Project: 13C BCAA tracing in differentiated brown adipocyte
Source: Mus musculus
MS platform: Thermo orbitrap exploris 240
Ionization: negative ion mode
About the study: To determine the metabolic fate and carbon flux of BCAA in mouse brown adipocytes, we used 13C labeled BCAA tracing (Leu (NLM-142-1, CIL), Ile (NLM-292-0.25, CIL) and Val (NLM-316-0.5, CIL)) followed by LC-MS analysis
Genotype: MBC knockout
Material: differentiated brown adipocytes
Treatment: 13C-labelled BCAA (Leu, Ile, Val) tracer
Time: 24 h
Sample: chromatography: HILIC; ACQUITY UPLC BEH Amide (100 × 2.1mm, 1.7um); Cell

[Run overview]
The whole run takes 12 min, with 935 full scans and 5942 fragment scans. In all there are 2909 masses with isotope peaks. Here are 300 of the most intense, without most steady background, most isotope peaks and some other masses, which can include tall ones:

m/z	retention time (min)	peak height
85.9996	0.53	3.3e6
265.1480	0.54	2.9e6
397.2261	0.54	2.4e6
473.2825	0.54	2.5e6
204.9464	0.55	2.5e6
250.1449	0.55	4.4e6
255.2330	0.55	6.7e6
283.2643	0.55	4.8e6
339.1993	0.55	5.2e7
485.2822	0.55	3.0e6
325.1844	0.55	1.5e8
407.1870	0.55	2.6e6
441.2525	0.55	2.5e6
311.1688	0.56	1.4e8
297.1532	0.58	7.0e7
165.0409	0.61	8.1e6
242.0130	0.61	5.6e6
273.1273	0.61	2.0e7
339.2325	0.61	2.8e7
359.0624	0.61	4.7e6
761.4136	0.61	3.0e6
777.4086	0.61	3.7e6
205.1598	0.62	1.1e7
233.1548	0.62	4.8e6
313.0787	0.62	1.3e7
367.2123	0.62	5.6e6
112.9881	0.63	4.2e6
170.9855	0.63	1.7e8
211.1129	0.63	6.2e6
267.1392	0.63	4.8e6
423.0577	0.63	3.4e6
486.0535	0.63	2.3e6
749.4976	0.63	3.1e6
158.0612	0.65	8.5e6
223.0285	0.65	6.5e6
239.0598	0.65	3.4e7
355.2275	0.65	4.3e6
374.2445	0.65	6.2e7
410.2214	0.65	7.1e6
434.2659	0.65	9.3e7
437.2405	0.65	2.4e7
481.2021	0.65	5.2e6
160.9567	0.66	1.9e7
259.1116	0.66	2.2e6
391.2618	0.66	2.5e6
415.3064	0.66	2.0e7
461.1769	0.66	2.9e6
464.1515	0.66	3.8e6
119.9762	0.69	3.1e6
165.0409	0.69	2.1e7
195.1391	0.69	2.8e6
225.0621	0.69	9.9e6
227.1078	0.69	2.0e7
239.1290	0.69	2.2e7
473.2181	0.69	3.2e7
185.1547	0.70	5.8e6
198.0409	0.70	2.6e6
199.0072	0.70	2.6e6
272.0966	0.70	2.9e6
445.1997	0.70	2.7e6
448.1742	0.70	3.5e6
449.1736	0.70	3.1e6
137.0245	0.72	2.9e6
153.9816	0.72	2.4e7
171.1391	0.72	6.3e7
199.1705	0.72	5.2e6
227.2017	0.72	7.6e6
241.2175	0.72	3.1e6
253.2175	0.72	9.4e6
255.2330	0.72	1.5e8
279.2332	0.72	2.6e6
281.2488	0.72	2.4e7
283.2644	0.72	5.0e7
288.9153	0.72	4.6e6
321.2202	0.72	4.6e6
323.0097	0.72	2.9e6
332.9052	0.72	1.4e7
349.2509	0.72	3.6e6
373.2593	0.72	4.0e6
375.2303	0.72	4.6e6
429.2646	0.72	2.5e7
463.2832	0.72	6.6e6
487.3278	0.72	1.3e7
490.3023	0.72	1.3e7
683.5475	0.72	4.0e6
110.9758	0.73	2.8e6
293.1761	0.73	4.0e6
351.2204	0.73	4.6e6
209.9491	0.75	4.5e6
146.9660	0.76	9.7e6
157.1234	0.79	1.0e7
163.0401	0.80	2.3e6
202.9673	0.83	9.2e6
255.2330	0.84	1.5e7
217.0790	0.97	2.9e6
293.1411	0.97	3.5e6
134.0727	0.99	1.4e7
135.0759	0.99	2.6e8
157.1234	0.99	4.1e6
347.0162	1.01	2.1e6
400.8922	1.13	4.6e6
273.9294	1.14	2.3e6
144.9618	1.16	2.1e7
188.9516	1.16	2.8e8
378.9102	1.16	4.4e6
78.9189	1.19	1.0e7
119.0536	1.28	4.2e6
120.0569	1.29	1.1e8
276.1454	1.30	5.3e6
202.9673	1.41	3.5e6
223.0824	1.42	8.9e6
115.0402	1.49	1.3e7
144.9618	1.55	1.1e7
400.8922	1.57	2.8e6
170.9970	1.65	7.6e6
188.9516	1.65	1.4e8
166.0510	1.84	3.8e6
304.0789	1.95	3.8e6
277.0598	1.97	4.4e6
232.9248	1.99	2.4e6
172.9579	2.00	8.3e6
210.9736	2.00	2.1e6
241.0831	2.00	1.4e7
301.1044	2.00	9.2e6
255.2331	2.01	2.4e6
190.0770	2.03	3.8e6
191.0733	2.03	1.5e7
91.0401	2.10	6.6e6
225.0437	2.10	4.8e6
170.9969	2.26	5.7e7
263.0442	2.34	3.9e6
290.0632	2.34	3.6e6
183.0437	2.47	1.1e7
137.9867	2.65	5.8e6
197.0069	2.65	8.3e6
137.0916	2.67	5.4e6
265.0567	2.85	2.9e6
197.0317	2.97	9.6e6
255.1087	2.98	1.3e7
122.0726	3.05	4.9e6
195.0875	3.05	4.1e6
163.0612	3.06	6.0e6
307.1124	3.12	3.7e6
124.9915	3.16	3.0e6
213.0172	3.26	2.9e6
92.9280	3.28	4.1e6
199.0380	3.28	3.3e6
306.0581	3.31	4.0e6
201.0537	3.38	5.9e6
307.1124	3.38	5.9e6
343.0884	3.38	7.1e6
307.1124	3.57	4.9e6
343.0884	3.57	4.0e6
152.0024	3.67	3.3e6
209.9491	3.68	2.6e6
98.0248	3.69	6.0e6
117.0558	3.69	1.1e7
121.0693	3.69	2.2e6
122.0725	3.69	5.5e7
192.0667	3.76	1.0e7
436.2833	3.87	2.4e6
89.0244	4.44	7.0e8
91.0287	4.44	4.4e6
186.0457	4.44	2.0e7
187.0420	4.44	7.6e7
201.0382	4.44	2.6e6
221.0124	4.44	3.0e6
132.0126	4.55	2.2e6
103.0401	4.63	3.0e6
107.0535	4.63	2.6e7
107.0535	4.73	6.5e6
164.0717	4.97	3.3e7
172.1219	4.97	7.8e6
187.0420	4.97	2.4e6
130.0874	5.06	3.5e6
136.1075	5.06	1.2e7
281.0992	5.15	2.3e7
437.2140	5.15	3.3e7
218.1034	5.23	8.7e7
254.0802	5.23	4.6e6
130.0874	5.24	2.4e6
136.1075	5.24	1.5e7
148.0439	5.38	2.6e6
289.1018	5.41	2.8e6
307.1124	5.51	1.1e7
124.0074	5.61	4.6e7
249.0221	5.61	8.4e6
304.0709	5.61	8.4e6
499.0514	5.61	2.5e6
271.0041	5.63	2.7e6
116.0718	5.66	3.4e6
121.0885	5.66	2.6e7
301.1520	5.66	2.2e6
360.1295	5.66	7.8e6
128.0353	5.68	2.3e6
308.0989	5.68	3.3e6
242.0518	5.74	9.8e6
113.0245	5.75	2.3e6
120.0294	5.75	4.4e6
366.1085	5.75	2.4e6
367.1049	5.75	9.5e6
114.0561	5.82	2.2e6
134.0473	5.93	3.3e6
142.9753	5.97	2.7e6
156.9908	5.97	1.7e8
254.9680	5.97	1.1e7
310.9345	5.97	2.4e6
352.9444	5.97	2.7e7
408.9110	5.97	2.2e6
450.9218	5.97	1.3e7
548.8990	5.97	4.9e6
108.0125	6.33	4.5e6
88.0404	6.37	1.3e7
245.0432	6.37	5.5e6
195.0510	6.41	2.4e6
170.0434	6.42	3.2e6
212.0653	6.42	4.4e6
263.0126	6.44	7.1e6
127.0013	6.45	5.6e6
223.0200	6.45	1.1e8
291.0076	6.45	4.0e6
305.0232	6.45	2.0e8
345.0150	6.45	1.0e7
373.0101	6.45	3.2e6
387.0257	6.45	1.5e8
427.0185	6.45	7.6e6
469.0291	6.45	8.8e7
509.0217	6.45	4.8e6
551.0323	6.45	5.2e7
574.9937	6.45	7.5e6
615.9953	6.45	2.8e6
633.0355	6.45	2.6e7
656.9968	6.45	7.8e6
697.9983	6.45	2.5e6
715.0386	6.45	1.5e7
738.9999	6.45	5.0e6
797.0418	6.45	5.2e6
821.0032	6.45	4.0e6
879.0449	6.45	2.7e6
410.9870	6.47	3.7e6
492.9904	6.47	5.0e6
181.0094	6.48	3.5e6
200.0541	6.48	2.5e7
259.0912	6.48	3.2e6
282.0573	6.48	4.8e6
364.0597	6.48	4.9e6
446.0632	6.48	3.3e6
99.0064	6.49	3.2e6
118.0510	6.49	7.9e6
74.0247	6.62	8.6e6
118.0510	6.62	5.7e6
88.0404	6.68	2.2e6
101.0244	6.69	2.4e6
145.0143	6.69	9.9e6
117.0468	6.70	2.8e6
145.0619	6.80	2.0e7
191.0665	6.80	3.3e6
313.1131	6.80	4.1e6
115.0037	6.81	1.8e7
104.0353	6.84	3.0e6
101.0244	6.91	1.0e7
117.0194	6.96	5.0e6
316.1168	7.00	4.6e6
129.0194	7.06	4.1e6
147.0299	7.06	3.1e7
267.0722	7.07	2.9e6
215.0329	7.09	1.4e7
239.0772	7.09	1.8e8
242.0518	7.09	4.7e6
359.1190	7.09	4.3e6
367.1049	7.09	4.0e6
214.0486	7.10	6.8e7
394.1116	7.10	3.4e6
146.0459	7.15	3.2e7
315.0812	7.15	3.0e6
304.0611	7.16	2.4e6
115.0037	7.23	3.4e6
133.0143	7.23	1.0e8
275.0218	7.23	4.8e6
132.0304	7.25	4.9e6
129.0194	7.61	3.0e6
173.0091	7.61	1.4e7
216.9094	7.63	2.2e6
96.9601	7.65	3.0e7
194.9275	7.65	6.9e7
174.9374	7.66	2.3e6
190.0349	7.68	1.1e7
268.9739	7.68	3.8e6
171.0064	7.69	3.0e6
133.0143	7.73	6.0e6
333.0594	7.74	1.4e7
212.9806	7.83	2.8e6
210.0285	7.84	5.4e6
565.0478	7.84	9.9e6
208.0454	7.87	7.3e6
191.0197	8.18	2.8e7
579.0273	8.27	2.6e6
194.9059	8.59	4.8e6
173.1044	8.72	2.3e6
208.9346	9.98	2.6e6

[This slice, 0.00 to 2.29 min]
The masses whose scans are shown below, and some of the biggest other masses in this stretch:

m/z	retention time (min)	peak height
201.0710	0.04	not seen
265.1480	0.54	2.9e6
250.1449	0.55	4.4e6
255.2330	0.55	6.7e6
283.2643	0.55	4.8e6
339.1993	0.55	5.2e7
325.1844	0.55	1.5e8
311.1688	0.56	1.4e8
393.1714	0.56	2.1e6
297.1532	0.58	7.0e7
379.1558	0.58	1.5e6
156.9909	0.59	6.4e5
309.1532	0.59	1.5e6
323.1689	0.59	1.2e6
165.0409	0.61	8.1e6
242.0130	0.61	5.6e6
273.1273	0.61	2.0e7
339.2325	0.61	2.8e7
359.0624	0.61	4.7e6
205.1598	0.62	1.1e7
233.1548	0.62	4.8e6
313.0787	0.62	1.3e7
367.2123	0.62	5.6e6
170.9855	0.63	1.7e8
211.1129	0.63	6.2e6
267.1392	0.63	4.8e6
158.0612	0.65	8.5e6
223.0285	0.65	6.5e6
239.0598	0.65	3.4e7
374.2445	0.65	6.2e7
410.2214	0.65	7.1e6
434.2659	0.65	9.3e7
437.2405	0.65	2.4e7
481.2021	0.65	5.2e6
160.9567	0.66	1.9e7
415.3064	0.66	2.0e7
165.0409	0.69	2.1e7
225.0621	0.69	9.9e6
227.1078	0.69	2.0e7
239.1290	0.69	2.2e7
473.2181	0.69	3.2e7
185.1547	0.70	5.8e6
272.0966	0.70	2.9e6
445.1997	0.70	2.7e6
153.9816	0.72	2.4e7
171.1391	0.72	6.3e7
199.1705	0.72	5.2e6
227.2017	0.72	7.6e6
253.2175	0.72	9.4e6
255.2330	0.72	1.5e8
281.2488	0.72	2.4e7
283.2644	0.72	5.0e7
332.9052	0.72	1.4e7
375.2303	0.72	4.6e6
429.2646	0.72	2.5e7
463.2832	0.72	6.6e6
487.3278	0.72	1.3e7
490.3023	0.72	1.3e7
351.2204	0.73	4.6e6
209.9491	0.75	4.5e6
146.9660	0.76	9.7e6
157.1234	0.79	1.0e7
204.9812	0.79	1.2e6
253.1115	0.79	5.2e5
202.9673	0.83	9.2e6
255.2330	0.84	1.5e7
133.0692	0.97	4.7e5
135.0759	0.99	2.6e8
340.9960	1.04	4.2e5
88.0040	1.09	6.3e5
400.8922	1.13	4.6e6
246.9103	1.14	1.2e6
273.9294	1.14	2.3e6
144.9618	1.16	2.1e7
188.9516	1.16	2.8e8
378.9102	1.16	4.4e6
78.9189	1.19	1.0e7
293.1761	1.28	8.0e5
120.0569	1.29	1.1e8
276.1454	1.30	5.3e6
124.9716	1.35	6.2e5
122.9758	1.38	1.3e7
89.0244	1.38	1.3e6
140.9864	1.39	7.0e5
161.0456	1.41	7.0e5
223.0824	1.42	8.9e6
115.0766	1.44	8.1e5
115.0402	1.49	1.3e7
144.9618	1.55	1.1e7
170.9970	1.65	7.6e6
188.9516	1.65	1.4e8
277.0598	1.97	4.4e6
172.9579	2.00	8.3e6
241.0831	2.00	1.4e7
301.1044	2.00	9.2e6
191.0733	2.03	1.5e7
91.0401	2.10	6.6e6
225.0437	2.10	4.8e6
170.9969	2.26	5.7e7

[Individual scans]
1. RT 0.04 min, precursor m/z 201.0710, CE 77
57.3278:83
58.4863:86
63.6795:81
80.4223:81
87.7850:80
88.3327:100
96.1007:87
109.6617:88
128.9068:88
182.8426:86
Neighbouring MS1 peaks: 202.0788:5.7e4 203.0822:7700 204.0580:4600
Tentative composition C16H9-. Some main peaks are unassigned, so the spectrum may be mixed.

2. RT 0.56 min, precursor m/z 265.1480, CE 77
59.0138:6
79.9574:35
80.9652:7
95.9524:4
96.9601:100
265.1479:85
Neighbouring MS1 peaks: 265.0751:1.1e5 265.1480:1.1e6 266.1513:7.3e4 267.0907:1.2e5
[M-H]- of C12H26O4S: Dodecyl sulfate, CCCCCCCCCCCCOS(=O)(=O)O, or an isomer much like it. Class: Organic sulfuric acids and derivatives.
Peak formulas, by exact mass:
265.1479 = precursor
96.9601 = HO4S-
80.9652 = HO3S-
59.0138 = C2H3O2-

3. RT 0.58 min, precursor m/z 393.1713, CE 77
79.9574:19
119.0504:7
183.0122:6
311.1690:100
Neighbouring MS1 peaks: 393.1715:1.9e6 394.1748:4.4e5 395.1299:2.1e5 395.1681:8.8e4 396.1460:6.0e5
C19H30NaO5S-; most likely C18H30O3S as [M-H+HCOONa]-. No structure assigned. Class: Benzene and substituted derivatives. This ion alone may not settle the call.
Peak formulas, by exact mass:
311.1690 = C17H27O3S- loss of C2H3NaO2
183.0122 = C8H7O3S-
119.0504 = C8H7O-

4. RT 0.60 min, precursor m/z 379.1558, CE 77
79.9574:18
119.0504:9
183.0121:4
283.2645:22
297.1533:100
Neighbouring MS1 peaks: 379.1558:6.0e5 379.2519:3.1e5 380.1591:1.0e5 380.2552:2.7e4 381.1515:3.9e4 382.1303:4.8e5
C18H28NaO5S-; most likely C17H28O3S as [M-H+HCOONa]-. No structure assigned. Class: Benzene and substituted derivatives. This ion alone may not settle the call.
Peak formulas, by exact mass:
297.1533 = C16H25O3S- loss of C2H3NaO2
183.0121 = C8H7O3S-
119.0504 = C8H7O-

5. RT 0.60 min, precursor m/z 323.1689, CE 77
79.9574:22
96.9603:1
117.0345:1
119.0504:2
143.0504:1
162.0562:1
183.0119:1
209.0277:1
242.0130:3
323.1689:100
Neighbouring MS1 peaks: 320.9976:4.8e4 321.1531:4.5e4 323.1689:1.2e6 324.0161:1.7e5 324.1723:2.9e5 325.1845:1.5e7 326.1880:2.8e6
C18H27O3S-; most likely C18H28O3S as [M-H]-. No structure assigned.
Peak formulas, by exact mass:
323.1689 = precursor
209.0277 = C10H9O3S-
183.0119 = C8H7O3S-
143.0504 = C10H7O-
119.0504 = C8H7O-
117.0345 = C8H5O-

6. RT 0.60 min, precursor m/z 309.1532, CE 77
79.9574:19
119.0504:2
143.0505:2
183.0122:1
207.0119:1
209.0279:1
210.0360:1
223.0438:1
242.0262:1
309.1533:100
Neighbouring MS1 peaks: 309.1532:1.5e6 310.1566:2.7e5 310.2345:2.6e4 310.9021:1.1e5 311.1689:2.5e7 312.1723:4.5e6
Formula C17H26O3S ([M-H]-), rings plus double bonds: 5. No structure assigned.
Peak formulas, by exact mass:
309.1533 = precursor
223.0438 = C11H11O3S- loss of C6H14
209.0279 = C10H9O3S-
183.0122 = C8H7O3S-
143.0505 = C10H7O-
119.0504 = C8H7O-

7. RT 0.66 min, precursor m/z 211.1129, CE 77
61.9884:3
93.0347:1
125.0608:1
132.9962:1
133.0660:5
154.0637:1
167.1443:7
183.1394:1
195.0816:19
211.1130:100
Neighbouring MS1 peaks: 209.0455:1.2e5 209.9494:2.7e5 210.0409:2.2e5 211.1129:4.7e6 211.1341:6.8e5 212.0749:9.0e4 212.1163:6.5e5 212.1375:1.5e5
The ion is C15H15O-. Class: Benzene and substituted derivatives.
Peak formulas, by exact mass:
211.1130 = precursor
195.0816 = C14H11O- loss of CH4
133.0660 = C9H9O- loss of C6H6
93.0347 = C6H5O-

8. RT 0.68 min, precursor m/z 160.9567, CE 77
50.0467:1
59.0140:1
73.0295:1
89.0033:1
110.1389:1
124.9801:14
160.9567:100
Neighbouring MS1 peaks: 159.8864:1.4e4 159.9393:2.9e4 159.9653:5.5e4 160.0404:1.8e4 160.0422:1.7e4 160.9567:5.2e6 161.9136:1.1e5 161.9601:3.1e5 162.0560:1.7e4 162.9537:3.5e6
C6H3Cl2O-; most likely C6H4Cl2O as [M-H]-. No structure assigned. Class: Benzene and substituted derivatives.
Chance of each structure for C6H4Cl2O [M-H]-:
2,5-Dichlorophenol, Oc1cc(Cl)ccc1Cl (0.36)
2,4-Dichlorophenol, Oc1ccc(Cl)cc1Cl (0.12)
3,4-Dichlorophenol, Oc1ccc(Cl)c(Cl)c1 (0.04)
other (0.48)

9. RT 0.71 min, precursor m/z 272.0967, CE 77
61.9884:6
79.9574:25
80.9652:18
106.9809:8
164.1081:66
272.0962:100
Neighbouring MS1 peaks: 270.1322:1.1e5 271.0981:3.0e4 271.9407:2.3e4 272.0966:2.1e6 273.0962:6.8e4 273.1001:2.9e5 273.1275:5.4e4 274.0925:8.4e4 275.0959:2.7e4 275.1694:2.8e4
C12H18NO4S-; most likely C12H19NO4S as [M-H]-. No structure assigned.
Peak formulas, by exact mass:
272.0962 = precursor
164.1081 = C10H14NO-
106.9809 = C2H3O3S-
80.9652 = HO3S-

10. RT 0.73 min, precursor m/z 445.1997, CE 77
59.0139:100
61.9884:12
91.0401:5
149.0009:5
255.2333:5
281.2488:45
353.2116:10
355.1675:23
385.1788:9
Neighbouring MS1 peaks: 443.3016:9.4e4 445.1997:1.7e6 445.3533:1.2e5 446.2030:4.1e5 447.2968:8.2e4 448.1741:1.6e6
Precursor ion composition C21H34O8P-; no structure assigned.
Peak formulas, by exact mass:
385.1788 = C19H30O6P- loss of C2H4O2
355.1675 = C18H28O5P- loss of C3H6O3
281.2488 = C18H33O2-
255.2333 = C16H31O2-
149.0009 = C4H6O4P-
91.0401 = C3H7O3-
59.0139 = C2H3O2-

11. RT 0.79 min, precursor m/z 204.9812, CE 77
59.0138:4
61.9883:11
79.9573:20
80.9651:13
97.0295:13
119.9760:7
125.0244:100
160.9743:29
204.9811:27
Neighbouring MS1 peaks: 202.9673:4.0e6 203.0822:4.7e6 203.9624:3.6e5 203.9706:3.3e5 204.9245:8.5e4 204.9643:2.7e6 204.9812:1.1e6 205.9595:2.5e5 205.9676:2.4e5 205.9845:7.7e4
The ion is C6H5O6S-.
Peak formulas, by exact mass:
204.9811 = precursor
125.0244 = C6H5O3- loss of SO3
97.0295 = C5H5O2-
80.9651 = HO3S-
59.0138 = C2H3O2-

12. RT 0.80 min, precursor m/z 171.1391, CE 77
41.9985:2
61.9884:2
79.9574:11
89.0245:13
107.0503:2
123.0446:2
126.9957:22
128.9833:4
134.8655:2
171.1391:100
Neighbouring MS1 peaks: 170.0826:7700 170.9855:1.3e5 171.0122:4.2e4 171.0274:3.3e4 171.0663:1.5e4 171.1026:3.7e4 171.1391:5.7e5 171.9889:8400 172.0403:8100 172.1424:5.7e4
The ion is C10H19O2-.

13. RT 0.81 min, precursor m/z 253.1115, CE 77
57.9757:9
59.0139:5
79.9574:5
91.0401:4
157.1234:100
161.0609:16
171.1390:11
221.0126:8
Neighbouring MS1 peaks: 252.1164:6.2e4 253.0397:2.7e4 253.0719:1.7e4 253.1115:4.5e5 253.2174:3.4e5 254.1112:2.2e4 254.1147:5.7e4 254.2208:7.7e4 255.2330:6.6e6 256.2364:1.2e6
Candidate ion formulas, none certain: C10H21O5S-, score 0.58. The first would be C10H22O5S as [M-H]-. If C10H21O5S-: assigned product ions: 171.1390 C10H19O2-, 157.1234 C9H17O2-, 91.0401 C3H7O3-, 59.0139 C2H3O2-.

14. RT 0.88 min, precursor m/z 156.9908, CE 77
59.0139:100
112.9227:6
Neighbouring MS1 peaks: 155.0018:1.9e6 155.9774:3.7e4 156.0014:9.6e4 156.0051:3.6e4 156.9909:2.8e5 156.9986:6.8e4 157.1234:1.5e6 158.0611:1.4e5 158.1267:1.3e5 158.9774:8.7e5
Neutral losses: H3PO4 to 59.0139. Small ions: 59.0139 C2H3O2-. The spectrum may be mixed.

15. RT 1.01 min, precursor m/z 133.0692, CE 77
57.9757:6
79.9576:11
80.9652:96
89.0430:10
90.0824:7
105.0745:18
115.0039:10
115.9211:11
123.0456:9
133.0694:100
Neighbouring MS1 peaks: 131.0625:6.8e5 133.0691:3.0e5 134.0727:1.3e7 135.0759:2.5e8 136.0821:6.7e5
Neutral losses: CO to 105.0745.

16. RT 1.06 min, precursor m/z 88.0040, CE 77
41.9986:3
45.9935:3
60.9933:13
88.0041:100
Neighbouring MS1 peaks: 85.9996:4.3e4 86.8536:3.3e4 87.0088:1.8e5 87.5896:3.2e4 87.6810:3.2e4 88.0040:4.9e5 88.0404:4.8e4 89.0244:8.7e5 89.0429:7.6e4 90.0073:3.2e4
The ion is C2H2NO3-. Class: Carboxylic acids and derivatives.
Peak formulas, by exact mass:
88.0041 = precursor
60.9933 = CHO3- loss of HCN
41.9986 = CNO- loss of CH2O2

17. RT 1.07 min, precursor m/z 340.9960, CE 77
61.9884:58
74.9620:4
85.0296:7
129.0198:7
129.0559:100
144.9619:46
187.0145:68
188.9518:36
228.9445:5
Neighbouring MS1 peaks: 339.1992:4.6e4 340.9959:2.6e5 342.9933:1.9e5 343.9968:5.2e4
Small ions: 129.0559 C6H9O3-, 129.0198 C5H5O4-, 85.0296 C4H5O2-.

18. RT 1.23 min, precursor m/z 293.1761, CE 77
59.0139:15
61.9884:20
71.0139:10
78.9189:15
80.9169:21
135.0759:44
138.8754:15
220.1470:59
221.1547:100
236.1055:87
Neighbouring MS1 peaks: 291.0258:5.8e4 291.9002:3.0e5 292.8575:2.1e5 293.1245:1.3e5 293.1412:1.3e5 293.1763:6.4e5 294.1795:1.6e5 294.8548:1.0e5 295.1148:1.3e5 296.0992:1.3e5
The ion is C17H25O4-.
Peak formulas, by exact mass:
236.1055 = C13H16O4-•
221.1547 = C14H21O2- loss of C3H4O2
220.1470 = C14H20O2-•
71.0139 = C3H3O2-
59.0139 = C2H3O2-

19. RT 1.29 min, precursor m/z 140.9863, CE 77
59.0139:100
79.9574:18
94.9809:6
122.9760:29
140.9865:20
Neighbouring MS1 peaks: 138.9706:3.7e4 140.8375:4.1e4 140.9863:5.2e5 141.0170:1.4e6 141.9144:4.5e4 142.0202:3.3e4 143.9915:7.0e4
The ion is C2H5O5S-. Class: Organic sulfonic acids and derivatives.
Peak formulas, by exact mass:
140.9865 = precursor
122.9760 = C2H3O4S- loss of H2O
94.9809 = CH3O3S- loss of CH2O2
59.0139 = C2H3O2- loss of H2O3S

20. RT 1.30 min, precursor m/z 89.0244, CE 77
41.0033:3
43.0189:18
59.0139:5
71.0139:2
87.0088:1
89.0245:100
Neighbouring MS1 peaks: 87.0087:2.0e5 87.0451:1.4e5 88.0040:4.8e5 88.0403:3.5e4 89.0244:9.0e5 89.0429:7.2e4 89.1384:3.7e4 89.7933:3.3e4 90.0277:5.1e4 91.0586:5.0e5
The ion is C3H5O3-.
Peak formulas, by exact mass:
89.0245 = precursor
71.0139 = C3H3O2- loss of H2O
59.0139 = C2H3O2- loss of CH2O
43.0189 = C2H3O- loss of CH2O2
41.0033 = C2HO- loss of CH4O2

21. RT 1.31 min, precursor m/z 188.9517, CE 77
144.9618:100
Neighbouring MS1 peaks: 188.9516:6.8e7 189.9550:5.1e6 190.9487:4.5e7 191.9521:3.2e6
The ion is C7H3Cl2O2-.
Peak formulas, by exact mass:
144.9618 = C6H3Cl2- loss of CO2

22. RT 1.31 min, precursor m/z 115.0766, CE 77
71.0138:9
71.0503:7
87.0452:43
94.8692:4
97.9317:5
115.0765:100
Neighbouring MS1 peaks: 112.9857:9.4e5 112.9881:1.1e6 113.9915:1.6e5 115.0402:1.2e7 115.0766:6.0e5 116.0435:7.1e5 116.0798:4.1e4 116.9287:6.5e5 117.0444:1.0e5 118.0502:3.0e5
C6H11O2-; most likely C6H12O2 as [M-H]-. No structure assigned.
Chance of each structure for C6H12O2 [M-H]-:
2,2-dimethylbutyric acid, CCC(C)(C)C(=O)O (0.20)
hexanoate, CCCCCC(=O)O (0.13)
2-ethylbutyric acid, CCC(CC)C(=O)O (0.08)
2-Methylvaleric Acid, CCCC(C)C(=O)O (0.04)
4-Methylvaleric acid, CC(C)CCC(=O)O (0.04)
other (0.51)
Peak formulas, by exact mass:
115.0765 = precursor
87.0452 = C4H7O2- loss of C2H4
71.0503 = C4H7O- loss of C2H4O
71.0138 = C3H3O2- loss of C3H8

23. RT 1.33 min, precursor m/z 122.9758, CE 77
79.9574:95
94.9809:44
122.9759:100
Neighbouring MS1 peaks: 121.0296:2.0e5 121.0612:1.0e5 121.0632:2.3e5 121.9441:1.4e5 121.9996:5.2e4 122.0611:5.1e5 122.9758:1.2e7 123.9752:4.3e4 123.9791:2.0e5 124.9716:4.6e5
C2H3O4S-; most likely C2H4O4S as [M-H]-. No structure assigned. Class: Organic sulfonic acids and derivatives.
Chance of each structure for C2H4O4S [M-H]-:
Sulfoacetaldehyde, O=CCS(=O)(=O)O (0.48)
oxirane-2-sulfonic acid, O=S(=O)(O)C1CO1 (0.04)
other (0.48)
Peak formulas, by exact mass:
122.9759 = precursor
94.9809 = CH3O3S- loss of CO

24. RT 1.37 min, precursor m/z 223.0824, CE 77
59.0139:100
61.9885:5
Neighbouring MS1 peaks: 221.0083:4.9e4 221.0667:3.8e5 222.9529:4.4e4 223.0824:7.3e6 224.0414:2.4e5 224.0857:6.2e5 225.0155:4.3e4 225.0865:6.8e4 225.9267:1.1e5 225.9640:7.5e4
The ion is C8H15O7-.
Peak formulas, by exact mass:
59.0139 = C2H3O2-

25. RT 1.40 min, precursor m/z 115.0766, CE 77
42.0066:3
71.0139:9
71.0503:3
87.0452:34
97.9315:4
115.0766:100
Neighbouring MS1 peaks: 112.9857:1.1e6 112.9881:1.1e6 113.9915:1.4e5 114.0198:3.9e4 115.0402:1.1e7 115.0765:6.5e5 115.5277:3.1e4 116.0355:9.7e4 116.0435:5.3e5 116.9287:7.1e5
C6H11O2-; most likely C6H12O2 as [M-H]-. No structure assigned.
Chance of each structure for C6H12O2 [M-H]-:
2,2-dimethylbutyric acid, CCC(C)(C)C(=O)O (0.20)
hexanoate, CCCCCC(=O)O (0.13)
2-ethylbutyric acid, CCC(CC)C(=O)O (0.08)
2-Methylvaleric Acid, CCCC(C)C(=O)O (0.04)
4-Methylvaleric acid, CC(C)CCC(=O)O (0.04)
other (0.51)
Peak formulas, by exact mass:
115.0766 = precursor
87.0452 = C4H7O2- loss of C2H4
71.0503 = C4H7O- loss of C2H4O
71.0139 = C3H3O2- loss of C3H8

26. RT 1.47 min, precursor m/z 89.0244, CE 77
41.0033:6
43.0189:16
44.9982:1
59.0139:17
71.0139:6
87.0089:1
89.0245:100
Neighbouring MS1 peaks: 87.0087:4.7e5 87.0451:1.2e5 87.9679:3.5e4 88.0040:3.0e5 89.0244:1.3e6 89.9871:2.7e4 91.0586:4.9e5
The ion is C3H5O3-. Class: Organooxygen compounds.
Peak formulas, by exact mass:
89.0245 = precursor
71.0139 = C3H3O2- loss of H2O
59.0139 = C2H3O2- loss of CH2O
44.9982 = CHO2- loss of C2H4O
43.0189 = C2H3O- loss of CH2O2
41.0033 = C2HO- loss of CH4O2

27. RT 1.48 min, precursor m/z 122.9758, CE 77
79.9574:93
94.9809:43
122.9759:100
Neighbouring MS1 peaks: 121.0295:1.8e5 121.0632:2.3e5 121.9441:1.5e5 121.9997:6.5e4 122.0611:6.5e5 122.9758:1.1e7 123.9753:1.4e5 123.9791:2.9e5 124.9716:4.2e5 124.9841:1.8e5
C2H3O4S-; most likely C2H4O4S as [M-H]-. No structure assigned. Class: Organic sulfonic acids and derivatives.
Chance of each structure for C2H4O4S [M-H]-:
Sulfoacetaldehyde, O=CCS(=O)(=O)O (0.48)
oxirane-2-sulfonic acid, O=S(=O)(O)C1CO1 (0.04)
other (0.48)
Peak formulas, by exact mass:
122.9759 = precursor
94.9809 = CH3O3S- loss of CO

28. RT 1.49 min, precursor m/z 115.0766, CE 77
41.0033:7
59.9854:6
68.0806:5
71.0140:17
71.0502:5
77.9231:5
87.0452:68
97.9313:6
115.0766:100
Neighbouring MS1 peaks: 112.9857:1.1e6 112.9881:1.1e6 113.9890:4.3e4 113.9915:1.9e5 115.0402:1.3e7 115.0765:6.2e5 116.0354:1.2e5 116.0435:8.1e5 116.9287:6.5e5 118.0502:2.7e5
C6H11O2-; most likely C6H12O2 as [M-H]-. No structure assigned.
Chance of each structure for C6H12O2 [M-H]-:
2,2-dimethylbutyric acid, CCC(C)(C)C(=O)O (0.20)
hexanoate, CCCCCC(=O)O (0.13)
2-ethylbutyric acid, CCC(CC)C(=O)O (0.08)
2-Methylvaleric Acid, CCCC(C)C(=O)O (0.04)
4-Methylvaleric acid, CC(C)CCC(=O)O (0.04)
other (0.51)
Peak formulas, by exact mass:
115.0766 = precursor
87.0452 = C4H7O2- loss of C2H4
71.0502 = C4H7O- loss of C2H4O
71.0140 = C3H3O2- loss of C3H8
41.0033 = C2HO- loss of C4H10O

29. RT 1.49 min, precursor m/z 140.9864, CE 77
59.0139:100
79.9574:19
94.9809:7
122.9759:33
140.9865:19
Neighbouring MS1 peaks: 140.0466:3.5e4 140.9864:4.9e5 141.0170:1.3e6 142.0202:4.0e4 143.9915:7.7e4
The ion is C2H5O5S-. Class: Organic sulfonic acids and derivatives.
Peak formulas, by exact mass:
140.9865 = precursor
122.9759 = C2H3O4S- loss of H2O
94.9809 = CH3O3S- loss of CH2O2
59.0139 = C2H3O2- loss of H2O3S

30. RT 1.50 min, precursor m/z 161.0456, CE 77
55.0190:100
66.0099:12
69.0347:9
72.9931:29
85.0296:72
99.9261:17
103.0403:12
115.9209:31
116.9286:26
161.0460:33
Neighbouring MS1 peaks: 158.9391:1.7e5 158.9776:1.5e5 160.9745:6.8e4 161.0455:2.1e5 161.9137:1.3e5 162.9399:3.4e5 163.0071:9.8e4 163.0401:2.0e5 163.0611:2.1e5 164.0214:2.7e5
The ion is C6H9O5-.
Peak formulas, by exact mass:
161.0460 = precursor
103.0403 = C4H7O3- loss of C2H2O2
85.0296 = C4H5O2- loss of C2H4O3
72.9931 = C2HO3- loss of C4H8O2
69.0347 = C4H5O- loss of C2H4O4
55.0190 = C3H3O-

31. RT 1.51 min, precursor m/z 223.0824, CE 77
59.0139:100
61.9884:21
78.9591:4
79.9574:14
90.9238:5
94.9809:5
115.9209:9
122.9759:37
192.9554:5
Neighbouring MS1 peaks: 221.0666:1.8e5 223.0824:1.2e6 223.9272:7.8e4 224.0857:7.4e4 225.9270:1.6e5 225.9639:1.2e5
The ion is C8H15O7-.
Peak formulas, by exact mass:
59.0139 = C2H3O2-

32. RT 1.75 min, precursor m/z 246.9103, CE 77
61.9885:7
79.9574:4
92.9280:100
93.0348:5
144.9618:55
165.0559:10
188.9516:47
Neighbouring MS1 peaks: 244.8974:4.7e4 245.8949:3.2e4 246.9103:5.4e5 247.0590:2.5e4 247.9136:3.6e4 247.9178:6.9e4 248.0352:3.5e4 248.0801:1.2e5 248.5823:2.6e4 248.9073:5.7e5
Reads as inorganic or metal-containing ion.

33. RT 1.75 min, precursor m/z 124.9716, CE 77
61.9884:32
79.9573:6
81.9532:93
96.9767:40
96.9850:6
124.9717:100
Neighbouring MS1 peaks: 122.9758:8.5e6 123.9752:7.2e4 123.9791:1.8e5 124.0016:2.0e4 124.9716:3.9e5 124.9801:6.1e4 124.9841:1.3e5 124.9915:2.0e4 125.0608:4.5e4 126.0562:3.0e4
Reads as inorganic or metal-containing ion.

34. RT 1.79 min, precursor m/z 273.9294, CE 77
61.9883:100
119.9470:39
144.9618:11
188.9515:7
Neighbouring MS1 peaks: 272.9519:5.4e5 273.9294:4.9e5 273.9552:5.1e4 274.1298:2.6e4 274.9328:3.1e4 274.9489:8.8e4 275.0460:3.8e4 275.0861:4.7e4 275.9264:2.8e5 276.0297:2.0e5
Reads as inorganic or metal-containing ion.

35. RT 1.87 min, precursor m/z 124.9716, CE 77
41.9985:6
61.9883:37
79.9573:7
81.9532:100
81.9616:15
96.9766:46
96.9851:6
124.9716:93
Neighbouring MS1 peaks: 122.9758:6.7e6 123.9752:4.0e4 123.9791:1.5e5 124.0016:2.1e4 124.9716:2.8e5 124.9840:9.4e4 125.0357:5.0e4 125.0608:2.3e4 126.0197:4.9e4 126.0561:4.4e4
Reads as inorganic or metal-containing ion.

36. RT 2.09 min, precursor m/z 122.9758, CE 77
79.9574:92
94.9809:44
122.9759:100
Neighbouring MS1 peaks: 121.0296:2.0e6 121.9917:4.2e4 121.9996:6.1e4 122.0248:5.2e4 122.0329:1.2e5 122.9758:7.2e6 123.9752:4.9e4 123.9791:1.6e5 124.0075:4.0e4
C2H3O4S-; most likely C2H4O4S as [M-H]-. No structure assigned. Class: Organic sulfonic acids and derivatives.
Chance of each structure for C2H4O4S [M-H]-:
Sulfoacetaldehyde, O=CCS(=O)(=O)O (0.48)
oxirane-2-sulfonic acid, O=S(=O)(O)C1CO1 (0.04)
other (0.48)
Peak formulas, by exact mass:
122.9759 = precursor
94.9809 = CH3O3S- loss of CO

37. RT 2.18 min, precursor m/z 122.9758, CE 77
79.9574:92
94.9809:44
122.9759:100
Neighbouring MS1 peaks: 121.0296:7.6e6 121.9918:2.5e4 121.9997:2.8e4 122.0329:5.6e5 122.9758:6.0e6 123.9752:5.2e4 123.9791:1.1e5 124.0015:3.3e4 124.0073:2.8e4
C2H3O4S-; most likely C2H4O4S as [M-H]-. No structure assigned. Class: Organic sulfonic acids and derivatives.
Chance of each structure for C2H4O4S [M-H]-:
Sulfoacetaldehyde, O=CCS(=O)(=O)O (0.48)
oxirane-2-sulfonic acid, O=S(=O)(O)C1CO1 (0.04)
other (0.48)
Peak formulas, by exact mass:
122.9759 = precursor
94.9809 = CH3O3S- loss of CO

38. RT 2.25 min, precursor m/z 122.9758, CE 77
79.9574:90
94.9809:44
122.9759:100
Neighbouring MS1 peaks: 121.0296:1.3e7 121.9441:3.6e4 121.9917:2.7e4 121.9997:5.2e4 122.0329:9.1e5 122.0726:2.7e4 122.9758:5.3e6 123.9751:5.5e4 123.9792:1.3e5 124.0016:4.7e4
C2H3O4S-; most likely C2H4O4S as [M-H]-. No structure assigned. Class: Organic sulfonic acids and derivatives.
Chance of each structure for C2H4O4S [M-H]-:
Sulfoacetaldehyde, O=CCS(=O)(=O)O (0.48)
oxirane-2-sulfonic acid, O=S(=O)(O)C1CO1 (0.04)
other (0.48)
Peak formulas, by exact mass:
122.9759 = precursor
94.9809 = CH3O3S- loss of CO

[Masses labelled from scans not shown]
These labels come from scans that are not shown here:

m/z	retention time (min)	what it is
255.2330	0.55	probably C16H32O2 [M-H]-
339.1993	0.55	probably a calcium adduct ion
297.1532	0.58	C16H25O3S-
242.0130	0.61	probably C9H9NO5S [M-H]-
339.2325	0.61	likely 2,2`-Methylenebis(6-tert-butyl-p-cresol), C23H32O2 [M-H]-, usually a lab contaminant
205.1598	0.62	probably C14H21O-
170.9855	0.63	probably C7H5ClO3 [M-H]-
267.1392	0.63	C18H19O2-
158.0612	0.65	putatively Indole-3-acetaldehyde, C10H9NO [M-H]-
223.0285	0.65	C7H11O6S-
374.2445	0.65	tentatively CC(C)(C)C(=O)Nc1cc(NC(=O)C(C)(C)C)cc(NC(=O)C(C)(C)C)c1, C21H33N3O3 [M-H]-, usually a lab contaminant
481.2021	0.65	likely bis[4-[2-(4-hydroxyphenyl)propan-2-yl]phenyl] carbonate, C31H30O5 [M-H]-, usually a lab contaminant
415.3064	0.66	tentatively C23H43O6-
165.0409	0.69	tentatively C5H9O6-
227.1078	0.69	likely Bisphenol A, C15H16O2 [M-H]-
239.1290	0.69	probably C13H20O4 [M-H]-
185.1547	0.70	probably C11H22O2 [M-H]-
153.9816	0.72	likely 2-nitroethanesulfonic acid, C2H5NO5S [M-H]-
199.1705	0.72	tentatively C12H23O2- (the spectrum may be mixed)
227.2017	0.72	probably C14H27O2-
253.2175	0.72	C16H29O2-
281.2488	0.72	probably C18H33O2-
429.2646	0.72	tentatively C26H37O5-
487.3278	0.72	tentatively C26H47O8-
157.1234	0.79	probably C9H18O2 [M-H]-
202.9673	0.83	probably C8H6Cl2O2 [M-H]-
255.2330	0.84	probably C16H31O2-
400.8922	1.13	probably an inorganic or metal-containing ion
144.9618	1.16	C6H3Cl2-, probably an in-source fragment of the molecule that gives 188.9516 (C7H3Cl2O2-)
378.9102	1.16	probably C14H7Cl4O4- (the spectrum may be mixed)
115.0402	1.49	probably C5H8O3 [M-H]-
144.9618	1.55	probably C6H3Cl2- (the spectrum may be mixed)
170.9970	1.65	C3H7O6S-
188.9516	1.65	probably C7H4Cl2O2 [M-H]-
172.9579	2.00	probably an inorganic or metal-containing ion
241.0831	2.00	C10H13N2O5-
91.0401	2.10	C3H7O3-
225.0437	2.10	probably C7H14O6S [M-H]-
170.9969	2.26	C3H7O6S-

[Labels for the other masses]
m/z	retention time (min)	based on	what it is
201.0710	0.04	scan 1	tentatively C16H9- (the spectrum may be mixed) (not in the survey scan, so doubtful)
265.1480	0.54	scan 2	Dodecyl sulfate or an isomer, C12H26O4S [M-H]-, usually a lab contaminant
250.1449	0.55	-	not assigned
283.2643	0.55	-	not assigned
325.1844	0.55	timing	probably [M-H]- of the molecule that gives 393.1714 (C18H30O3S)
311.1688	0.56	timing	probably [M-H]- of the molecule that gives 379.1558 (C17H28O3S)
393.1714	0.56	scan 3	probably C18H30O3S [M-H+HCOONa]-
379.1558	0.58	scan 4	probably C17H28O3S [M-H+HCOONa]-
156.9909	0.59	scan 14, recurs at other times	not assigned (perhaps background, or a peak's tail)
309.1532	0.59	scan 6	probably C17H26O3S [M-H]-
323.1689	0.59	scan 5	probably C18H28O3S [M-H]-
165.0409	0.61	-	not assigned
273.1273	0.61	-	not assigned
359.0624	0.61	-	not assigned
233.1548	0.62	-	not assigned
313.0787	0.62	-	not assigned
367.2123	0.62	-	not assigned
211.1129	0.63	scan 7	C15H15O-
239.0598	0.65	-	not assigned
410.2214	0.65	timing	probably [M+Cl]- of the molecule that gives 374.2445 (C21H33N3O3), usually a lab contaminant
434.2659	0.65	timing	probably [M+CH3COO]- of the molecule that gives 374.2445 (C21H33N3O3), usually a lab contaminant
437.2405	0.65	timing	probably [M+NO3]- of the molecule that gives 374.2445 (C21H33N3O3), usually a lab contaminant
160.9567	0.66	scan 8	probably C6H4Cl2O [M-H]-
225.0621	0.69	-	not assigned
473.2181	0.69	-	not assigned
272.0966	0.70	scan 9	probably C12H19NO4S [M-H]-
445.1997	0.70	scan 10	C21H34O8P-
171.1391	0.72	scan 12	probably C10H19O2-
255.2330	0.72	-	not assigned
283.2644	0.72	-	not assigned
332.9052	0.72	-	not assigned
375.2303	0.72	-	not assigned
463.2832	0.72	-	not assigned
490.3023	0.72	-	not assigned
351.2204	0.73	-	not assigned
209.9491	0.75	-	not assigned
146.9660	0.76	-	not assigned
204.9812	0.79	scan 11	C6H5O6S-
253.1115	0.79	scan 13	not assigned
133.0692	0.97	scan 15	not assigned
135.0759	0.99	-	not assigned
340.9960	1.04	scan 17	not assigned
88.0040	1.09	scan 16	C2H2NO3-
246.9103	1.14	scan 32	probably an inorganic or metal-containing ion
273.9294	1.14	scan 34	probably an inorganic or metal-containing ion
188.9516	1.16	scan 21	C7H3Cl2O2-
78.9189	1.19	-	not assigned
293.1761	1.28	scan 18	C17H25O4-
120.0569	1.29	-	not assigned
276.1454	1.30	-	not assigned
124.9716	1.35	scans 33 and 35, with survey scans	probably an isotope peak of 122.9758
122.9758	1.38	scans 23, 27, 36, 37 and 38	probably C2H4O4S [M-H]-
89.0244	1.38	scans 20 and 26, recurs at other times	C3H5O3- (perhaps background, or a peak's tail)
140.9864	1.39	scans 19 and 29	C2H5O5S-
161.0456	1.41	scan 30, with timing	probably [M+HCOO]- of the molecule that gives 115.0402 (C5H8O3)
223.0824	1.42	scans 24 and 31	C8H15O7-
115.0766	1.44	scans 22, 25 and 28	probably C6H12O2 [M-H]-
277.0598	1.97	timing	probably [M+Cl]- of the molecule that gives 241.0831 (C10H14N2O5)
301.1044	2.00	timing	probably [M+CH3COO]- of the molecule that gives 241.0831 (C10H14N2O5)
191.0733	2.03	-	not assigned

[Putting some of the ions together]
- At 0.56 min, 2 masses probably come from one molecule, C18H30O3S: 393.1714 [M-H+HCOONa]- and 325.1844 [M-H]-.
- At 0.58 min, 2 masses probably come from one molecule, C17H28O3S: 379.1558 [M-H+HCOONa]- and 311.1688 [M-H]-.
- At 0.65 min, 4 masses probably come from one molecule, tentatively CC(C)(C)C(=O)Nc1cc(NC(=O)C(C)(C)C)cc(NC(=O)C(C)(C)C)c1 (C21H33N3O3), usually a lab contaminant: 374.2445 [M-H]-, 434.2659 [M+CH3COO]-, 410.2214 [M+Cl]- and 437.2405 [M+NO3]-.
- At 1.49 min, 2 masses probably come from one molecule, C5H8O3: 115.0402 [M-H]- and 161.0456 [M+HCOO]-.
- At 2.00 min, 3 masses probably come from one molecule, C10H14N2O5: 241.0831 [M-H]-, 301.1044 [M+CH3COO]- and 277.0598 [M+Cl]-.